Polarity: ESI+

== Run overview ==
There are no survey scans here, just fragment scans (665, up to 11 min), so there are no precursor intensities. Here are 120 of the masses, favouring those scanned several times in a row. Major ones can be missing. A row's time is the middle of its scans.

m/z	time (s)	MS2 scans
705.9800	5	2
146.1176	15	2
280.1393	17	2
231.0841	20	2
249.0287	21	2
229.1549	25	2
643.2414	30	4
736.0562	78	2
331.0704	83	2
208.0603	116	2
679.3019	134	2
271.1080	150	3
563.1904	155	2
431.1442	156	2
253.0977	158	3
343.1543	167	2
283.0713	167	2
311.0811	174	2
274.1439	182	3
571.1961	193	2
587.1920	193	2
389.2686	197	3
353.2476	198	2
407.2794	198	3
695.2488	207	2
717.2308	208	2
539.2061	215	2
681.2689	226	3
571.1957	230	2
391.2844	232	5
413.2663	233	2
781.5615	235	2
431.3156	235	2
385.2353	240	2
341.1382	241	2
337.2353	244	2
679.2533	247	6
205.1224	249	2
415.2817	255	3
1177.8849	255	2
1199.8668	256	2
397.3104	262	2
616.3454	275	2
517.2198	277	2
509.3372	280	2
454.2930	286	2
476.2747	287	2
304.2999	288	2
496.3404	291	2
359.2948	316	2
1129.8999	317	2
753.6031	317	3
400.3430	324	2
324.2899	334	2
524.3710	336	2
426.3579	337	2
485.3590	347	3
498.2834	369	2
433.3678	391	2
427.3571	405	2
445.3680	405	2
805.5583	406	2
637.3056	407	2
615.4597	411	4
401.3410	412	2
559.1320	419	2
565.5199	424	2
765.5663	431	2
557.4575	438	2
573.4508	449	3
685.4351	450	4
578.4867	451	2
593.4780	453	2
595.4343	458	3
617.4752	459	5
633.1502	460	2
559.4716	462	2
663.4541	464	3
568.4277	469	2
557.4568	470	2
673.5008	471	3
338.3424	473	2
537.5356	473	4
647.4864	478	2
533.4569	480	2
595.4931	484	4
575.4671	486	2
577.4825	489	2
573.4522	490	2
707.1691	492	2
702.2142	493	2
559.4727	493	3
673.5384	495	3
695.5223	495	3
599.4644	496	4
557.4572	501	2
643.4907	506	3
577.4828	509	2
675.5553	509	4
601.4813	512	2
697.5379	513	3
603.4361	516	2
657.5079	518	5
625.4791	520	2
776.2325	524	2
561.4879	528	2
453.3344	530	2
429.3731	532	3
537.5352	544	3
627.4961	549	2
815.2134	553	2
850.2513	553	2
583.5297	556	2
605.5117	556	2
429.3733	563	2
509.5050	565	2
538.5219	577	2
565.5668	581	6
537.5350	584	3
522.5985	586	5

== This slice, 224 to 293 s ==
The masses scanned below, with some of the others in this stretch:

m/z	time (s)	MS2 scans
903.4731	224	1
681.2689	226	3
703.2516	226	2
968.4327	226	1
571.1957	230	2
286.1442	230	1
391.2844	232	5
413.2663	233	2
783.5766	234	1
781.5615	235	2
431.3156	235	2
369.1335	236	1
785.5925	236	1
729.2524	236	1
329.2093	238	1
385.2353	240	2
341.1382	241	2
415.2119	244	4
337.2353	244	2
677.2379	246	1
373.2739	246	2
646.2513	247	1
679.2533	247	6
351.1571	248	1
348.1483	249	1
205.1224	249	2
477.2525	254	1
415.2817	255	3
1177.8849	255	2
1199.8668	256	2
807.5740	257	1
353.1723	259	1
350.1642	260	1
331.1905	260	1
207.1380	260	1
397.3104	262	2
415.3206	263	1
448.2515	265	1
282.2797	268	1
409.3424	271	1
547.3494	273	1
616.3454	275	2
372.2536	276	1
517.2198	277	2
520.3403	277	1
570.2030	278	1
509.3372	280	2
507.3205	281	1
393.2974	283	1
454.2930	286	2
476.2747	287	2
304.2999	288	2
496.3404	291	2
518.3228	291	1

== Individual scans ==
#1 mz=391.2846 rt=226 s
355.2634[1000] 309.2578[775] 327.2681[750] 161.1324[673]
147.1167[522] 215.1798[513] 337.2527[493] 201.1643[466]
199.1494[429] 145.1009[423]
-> C24H38O4, seen as [M+H]+. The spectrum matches 12-Ketolithocholic acid, CC(CCC(=O)O)C1CCC2C3CCC4CC(O)CCC4(C)C3CC(=O)C12C (MSI level 2). Stereochemistry is not determined.

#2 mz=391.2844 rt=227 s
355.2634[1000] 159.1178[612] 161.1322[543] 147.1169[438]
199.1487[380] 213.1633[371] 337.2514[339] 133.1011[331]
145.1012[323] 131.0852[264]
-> Fragments: 355.2634 C24H35O2+, 213.1633 C16H21+, 199.1487 C15H19+, 161.1322 C12H17+, 159.1178 C12H15+, 147.1169 C11H15+. C24H39O4+; most likely C24H38O4 as [M+H]+. No structure assigned. Estimated probability 0.79. Class: Steroids and steroid derivatives.
Chance of each structure:
0.16 CC(CCC(=O)O)C1CCC2C3CC(=O)C4CC(O)CCC4(C)C3CCC12C as [M+H]+
0.06 3beta,7beta-Dihydroxychol-5-en-24-oic Acid, CC(CCC(=O)O)C1CCC2C3C(O)C=C4CC(O)CCC4(C)C3CCC12C as [M+H]+
0.04 Muricholic acid, CC(CCC(=O)O)C1CCC2C3C(O)C(O)C4CC(O)CCC4(C)C3CCC12C as [M+H-H2O]+
0.04 12alpha-hydroxy-3-oxo-5beta-cholan-24-oate, CC(CCC(=O)O)C1CCC2C3CCC4CC(=O)CCC4(C)C3CC(O)C12C as [M+H]+
0.70 other

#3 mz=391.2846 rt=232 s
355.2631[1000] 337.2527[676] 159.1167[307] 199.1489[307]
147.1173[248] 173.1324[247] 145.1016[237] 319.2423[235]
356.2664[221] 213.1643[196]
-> Peaks explained: 355.2631 C24H35O2+, 337.2527 C24H33O+, 199.1489 C15H19+, 159.1167 C12H15+. Ion formula C24H39O4+; adduct and structure open. Possibly formed in the source. Estimated probability 1.00.

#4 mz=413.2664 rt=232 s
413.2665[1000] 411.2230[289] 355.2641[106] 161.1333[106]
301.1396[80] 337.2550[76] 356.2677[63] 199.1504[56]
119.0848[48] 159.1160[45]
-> Comes out with scan 1, and together they fit one molecule, C24H38O4, as [M+H]+ there and [M+Na]+ here. The ion is then C24H38NaO4+.

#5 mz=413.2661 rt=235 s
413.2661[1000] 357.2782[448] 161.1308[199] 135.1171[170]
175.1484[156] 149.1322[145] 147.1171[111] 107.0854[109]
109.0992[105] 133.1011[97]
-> Appears at about the same time as scan 1, and together they fit one molecule, C24H38O4, as [M+H]+ there and [M+Na]+ here. So this ion is probably C24H38NaO4+.

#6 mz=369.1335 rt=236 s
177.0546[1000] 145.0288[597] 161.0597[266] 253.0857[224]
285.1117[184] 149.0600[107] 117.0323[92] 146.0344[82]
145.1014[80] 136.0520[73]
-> [M+H]+ of C21H20O6. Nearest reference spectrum curcumin, COc1cc(C=CC(=O)CC(=O)C=Cc2ccc(O)c(OC)c2)ccc1O; the fit is partial, so an isomer is as likely. The spectrum does not separate it from COc1cc(C=CC(=O)C=C(O)C=Cc2ccc(O)c(OC)c2)ccc1O.

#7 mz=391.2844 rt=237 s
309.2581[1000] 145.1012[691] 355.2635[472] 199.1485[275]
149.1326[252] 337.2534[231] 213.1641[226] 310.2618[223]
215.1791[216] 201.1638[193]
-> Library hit: 12-Ketolithocholic acid; C24H38O4; [M+H]+; CC(CCC(=O)O)C1CCC2C3CCC4CC(O)CCC4(C)C3CC(=O)C12C.

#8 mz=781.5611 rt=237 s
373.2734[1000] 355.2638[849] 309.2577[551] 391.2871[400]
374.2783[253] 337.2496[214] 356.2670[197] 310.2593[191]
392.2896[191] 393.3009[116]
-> Elutes with scan 1, and the two masses fit one molecule, C24H38O4, as [M+H]+ there and [2M+H]+ here. So this ion is probably C48H77O8+.

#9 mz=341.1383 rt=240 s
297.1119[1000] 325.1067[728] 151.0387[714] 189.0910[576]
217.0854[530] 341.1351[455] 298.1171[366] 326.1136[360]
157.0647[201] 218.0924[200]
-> Fragments: 325.1067 C19H17O5+, 297.1119 C18H17O4+. Formula C20H20O5, ion [M+H]+. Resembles alpha-guaiaconic acid (COc1cc(-c2oc(-c3ccc(O)c(OC)c3)c(C)c2C)ccc1O) but not peak for peak; possibly an isomer.

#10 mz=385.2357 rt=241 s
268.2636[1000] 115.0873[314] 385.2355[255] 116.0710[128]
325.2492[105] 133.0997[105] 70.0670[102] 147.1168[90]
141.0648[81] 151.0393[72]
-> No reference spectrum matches. Formula: undetermined. Fragments with one fitting formula: 147.1168 C11H15+, 116.0710 C5H10NO2+.

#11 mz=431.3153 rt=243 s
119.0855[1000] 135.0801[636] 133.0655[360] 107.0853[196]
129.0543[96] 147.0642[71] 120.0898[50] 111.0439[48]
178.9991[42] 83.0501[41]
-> C27H43O4+; most likely C27H42O4 as [M+H]+. No structure assigned. Estimated probability 0.70.

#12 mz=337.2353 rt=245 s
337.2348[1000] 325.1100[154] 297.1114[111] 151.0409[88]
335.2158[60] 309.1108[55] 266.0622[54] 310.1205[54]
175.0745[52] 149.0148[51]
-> Best ion formula, uncertain: C18H34NaO4+. A better scan would help confirm this.

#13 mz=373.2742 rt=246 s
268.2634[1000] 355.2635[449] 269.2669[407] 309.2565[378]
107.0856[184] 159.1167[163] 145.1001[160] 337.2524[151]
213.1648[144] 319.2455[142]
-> Ion formula C24H37O3+; adduct and structure open.

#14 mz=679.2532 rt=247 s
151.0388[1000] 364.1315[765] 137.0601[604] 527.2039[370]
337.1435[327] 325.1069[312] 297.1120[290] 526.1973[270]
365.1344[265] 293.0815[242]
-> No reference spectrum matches. Ranked ion formulas (unconfirmed): C26H44N2NaO17+, score 0.09. Fragments with one fitting formula: 137.0601 C8H9O2+.

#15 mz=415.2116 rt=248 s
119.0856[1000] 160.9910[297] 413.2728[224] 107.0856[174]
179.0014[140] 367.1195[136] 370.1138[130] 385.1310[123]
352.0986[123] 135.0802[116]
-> Ion formula C24H31O6+; adduct and structure open. Estimated probability 0.98.

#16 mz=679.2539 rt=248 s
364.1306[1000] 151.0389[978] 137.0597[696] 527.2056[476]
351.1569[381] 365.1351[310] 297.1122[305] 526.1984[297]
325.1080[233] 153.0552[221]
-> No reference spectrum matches. Ranked ion formulas (unconfirmed): C26H44N2NaO17+, score 0.10. Fragments with one fitting formula: 153.0552 C8H9O3+.

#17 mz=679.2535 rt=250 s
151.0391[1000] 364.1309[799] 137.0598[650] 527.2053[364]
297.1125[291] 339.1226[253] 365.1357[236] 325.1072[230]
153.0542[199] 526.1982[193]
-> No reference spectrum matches. Ranked ion formulas (unconfirmed): C40H39O10+, score 0.52; C26H44N2NaO17+, score 0.11. The first would be C40H38O10 as [M+H]+. Under C40H39O10+: assigned product ions: 527.2053 C32H31O7+, 297.1125 C18H17O4+, 151.0391 C8H7O3+, 137.0598 C8H9O2+.

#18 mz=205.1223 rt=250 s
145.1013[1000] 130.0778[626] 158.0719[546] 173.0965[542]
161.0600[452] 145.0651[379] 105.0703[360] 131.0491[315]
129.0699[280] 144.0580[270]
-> Ion formula C13H17O2+; adduct and structure open. Estimated probability 0.98.

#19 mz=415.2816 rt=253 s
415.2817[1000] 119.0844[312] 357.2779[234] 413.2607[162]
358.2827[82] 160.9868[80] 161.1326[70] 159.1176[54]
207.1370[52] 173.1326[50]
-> Fragment formulas: 173.1326 C13H17+, 161.1326 C12H17+, 159.1176 C12H15+. Ion formula C24H40NaO4+; adduct and structure open.

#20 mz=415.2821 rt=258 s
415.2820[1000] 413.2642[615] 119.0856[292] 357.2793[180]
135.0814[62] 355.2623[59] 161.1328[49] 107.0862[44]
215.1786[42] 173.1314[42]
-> Ion formula C24H40NaO4+; adduct and structure open.

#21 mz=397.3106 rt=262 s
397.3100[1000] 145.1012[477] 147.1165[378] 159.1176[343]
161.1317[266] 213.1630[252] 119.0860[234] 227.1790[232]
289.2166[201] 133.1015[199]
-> C27H41O2+; most likely C27H44O4 as [M+H-2H2O]+. No structure assigned. Estimated probability 0.78.

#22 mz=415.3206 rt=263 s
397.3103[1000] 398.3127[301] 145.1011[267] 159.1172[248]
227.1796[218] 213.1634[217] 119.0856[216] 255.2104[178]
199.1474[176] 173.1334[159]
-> Comes out with scan 21, and together they fit one molecule, C27H44O4, as [M+H-2H2O]+ there and [M+H-H2O]+ here. Without that clue: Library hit: trihydroxycholestanoic acid; C27H46O5; [M+H-2H2O]+; CC(CCCC(C)C1CCC2C3C(O)CC4CC(O)CCC4(C)C3CC(O)C12C)C(=O)O. No standard was run, so an isomer is possible.

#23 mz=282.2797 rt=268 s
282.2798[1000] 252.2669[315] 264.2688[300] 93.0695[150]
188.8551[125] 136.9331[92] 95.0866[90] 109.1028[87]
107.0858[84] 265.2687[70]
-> Ion formula C18H36NO+; adduct and structure open.

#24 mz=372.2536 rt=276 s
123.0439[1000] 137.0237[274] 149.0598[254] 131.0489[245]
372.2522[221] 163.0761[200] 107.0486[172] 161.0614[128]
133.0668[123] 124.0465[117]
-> Ion formula C23H34NO3+; adduct and structure open. Estimated probability 0.99.

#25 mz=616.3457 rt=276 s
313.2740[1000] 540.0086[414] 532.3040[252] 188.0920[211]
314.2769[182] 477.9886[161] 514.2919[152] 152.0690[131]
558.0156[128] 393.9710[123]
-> C27H55NO12P+; most likely C27H54NO12P as [M+H]+. No structure assigned. A better scan would help confirm this. Estimated probability 0.87.
Chance of each structure for C27H54NO12P [M+H]+:
0.26 CCCCCCCCCCCCCCCC(=O)OCC(O)COP(=O)(O)OCCNCC1(O)OCC(O)C(O)C1O
0.17 CCCCCCCCCCCCCCCC(=O)OC(CO)COP(=O)(O)OCCNCC1(O)OCC(O)C(O)C1O
0.57 other

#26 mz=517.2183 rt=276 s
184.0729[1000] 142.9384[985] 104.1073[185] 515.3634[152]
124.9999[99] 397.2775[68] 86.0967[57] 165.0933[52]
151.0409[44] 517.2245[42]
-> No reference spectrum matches. Formula: undetermined. Fragments with one fitting formula: 104.1073 C5H14NO+, 86.0967 C5H12N+. Commonly read as 104.1073 (choline), though other structures fit.

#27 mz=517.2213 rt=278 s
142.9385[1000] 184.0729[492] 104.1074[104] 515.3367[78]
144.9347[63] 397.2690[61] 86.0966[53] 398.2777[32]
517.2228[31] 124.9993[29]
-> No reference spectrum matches. Formula: undetermined. Fragments with one fitting formula: 104.1074 C5H14NO+, 86.0966 C5H12N+.

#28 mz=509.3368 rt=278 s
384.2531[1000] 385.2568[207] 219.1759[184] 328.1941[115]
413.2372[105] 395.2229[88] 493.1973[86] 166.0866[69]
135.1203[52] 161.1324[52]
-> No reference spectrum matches. Formula: undetermined. Fragments with one fitting formula: 166.0866 C9H12NO2+, 161.1324 C12H17+.

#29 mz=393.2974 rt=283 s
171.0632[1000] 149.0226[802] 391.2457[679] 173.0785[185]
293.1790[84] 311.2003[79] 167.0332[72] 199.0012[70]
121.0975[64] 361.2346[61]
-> Best ion formula, uncertain: C22H42NaO4+. The call may need more than this one scan.

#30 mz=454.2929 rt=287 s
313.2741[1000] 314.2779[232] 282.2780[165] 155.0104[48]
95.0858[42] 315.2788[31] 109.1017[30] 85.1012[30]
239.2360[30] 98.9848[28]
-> Fragment formulas: 313.2741 C19H37O3+, 155.0104 C3H8O5P+. [M+H]+ of LPE 16:0, C21H44NO7P (rule-based lipid annotation).

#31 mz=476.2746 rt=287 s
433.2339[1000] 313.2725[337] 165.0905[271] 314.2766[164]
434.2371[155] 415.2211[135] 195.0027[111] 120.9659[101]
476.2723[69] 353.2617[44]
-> Elutes with scan 30, and the two masses fit one molecule, C21H44NO7P, as [M+H]+ there and [M+Na]+ here. Assigned product ions: 433.2339 C19H39NaO7P+, 165.0905 C10H13O2+. Tentatively the lipid LPE 16:0 (C21H44NO7P, [M+Na]+). Estimated probability 0.59.

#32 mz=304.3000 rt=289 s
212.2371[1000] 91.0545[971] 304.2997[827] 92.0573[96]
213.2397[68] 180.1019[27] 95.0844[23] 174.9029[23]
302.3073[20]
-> Benzododecinium, CCCCCCCCCCCC[N+](C)(C)Cc1ccccc1 or a close isomer (C21H38N, [M]+). Estimated probability 0.97. Class: Benzene and substituted derivatives.

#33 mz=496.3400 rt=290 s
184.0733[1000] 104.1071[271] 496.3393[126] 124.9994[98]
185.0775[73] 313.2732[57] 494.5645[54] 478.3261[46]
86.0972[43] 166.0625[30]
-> Assigned ions: 313.2732 C19H37O3+, 184.0733 C5H15NO4P+, 124.9994 C2H6O4P+, 104.1071 C5H14NO+. Lipid: LPC 16:0 (C24H50NO7P, [M+H]+). Branching and the place of the chain on the backbone are not determined.

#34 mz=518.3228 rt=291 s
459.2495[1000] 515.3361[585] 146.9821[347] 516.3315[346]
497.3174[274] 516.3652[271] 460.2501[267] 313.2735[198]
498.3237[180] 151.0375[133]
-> Comes out with scan 33, and the two masses fit one molecule, C24H50NO7P, as [M+H]+ there and [M+Na]+ here. Tentatively the lipid LPC 16:0 (C24H50NO7P, [M+Na]+).

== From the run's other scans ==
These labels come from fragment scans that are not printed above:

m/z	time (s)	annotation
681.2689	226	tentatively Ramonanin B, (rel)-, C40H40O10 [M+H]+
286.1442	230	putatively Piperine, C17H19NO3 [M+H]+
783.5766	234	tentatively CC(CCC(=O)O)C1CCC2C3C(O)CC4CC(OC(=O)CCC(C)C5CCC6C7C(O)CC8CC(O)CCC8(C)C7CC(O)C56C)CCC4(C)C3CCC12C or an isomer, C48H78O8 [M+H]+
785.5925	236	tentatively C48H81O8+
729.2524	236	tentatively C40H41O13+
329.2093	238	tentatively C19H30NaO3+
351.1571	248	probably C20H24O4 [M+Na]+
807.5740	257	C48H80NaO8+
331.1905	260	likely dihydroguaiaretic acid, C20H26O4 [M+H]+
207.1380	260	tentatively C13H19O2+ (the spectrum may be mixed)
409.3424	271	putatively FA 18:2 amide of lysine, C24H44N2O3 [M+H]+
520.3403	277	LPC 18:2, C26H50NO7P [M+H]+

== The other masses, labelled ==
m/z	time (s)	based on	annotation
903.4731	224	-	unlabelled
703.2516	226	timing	probably [M+Na]+ of the molecule that gives 681.2689 (tentatively Ramonanin B, (rel)-)
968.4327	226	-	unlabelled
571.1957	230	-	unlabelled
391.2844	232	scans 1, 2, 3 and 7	putatively 12-Ketolithocholic acid, C24H38O4 [M+H]+
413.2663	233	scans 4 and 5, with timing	probably [M+Na]+ of the molecule that gives 391.2844 (putatively 12-Ketolithocholic acid)
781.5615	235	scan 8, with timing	probably [2M+H]+ of the molecule that gives 391.2844 (putatively 12-Ketolithocholic acid)
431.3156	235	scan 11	probably C27H42O4 [M+H]+
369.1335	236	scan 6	tentatively curcumin or an isomer, C21H20O6 [M+H]+
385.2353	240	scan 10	unlabelled
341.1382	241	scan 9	tentatively alpha-guaiaconic acid or an isomer, C20H20O5 [M+H]+
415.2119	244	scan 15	C24H31O6+
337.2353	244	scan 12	tentatively C18H34NaO4+
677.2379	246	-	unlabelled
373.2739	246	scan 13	probably C24H37O3+
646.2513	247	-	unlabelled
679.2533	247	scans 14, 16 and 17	unlabelled
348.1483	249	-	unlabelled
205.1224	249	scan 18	C13H17O2+
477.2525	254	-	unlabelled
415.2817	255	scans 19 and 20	probably C24H40NaO4+
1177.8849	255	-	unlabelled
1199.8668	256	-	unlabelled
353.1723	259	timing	probably [M+Na]+ of the molecule that gives 331.1905 (likely dihydroguaiaretic acid)
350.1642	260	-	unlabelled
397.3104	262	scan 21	probably C27H44O4 [M+H-2H2O]+
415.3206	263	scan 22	putatively trihydroxycholestanoic acid, C27H46O5 [M+H-2H2O]+
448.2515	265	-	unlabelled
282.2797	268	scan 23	probably C18H36NO+
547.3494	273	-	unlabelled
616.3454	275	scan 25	probably C27H54NO12P [M+H]+
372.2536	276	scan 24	C23H34NO3+
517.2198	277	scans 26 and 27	unlabelled
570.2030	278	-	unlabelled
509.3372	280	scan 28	unlabelled
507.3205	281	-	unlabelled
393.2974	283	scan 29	tentatively C22H42NaO4+
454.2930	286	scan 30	LPE 16:0, C21H44NO7P [M+H]+
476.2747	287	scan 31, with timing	probably [M+Na]+ of the molecule that gives 454.2930 (LPE 16:0)
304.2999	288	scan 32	Benzododecinium or an isomer, C21H38N [M]+, usually a lab contaminant
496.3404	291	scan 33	LPC 16:0, C24H50NO7P [M+H]+
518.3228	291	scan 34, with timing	probably [M+Na]+ of the molecule that gives 496.3404 (LPC 16:0)

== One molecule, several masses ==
- At 226 s, 2 masses probably come from one molecule, tentatively Ramonanin B, (rel)- (C40H40O10): 681.2689 [M+H]+ and 703.2516 [M+Na]+.
- At 232 s, 3 masses probably come from one molecule, putatively 12-Ketolithocholic acid (C24H38O4): 391.2844 [M+H]+, 413.2663 [M+Na]+ and 781.5615 [2M+H]+.
- At 260 s, 2 masses probably come from one molecule, likely dihydroguaiaretic acid (C20H26O4): 331.1905 [M+H]+ and 353.1723 [M+Na]+.
- At 286 s, 2 masses probably come from one molecule, LPE 16:0 (C21H44NO7P): 454.2930 [M+H]+ and 476.2747 [M+Na]+.
- At 291 s, 2 masses probably come from one molecule, LPC 16:0 (C24H50NO7P): 496.3404 [M+H]+ and 518.3228 [M+Na]+.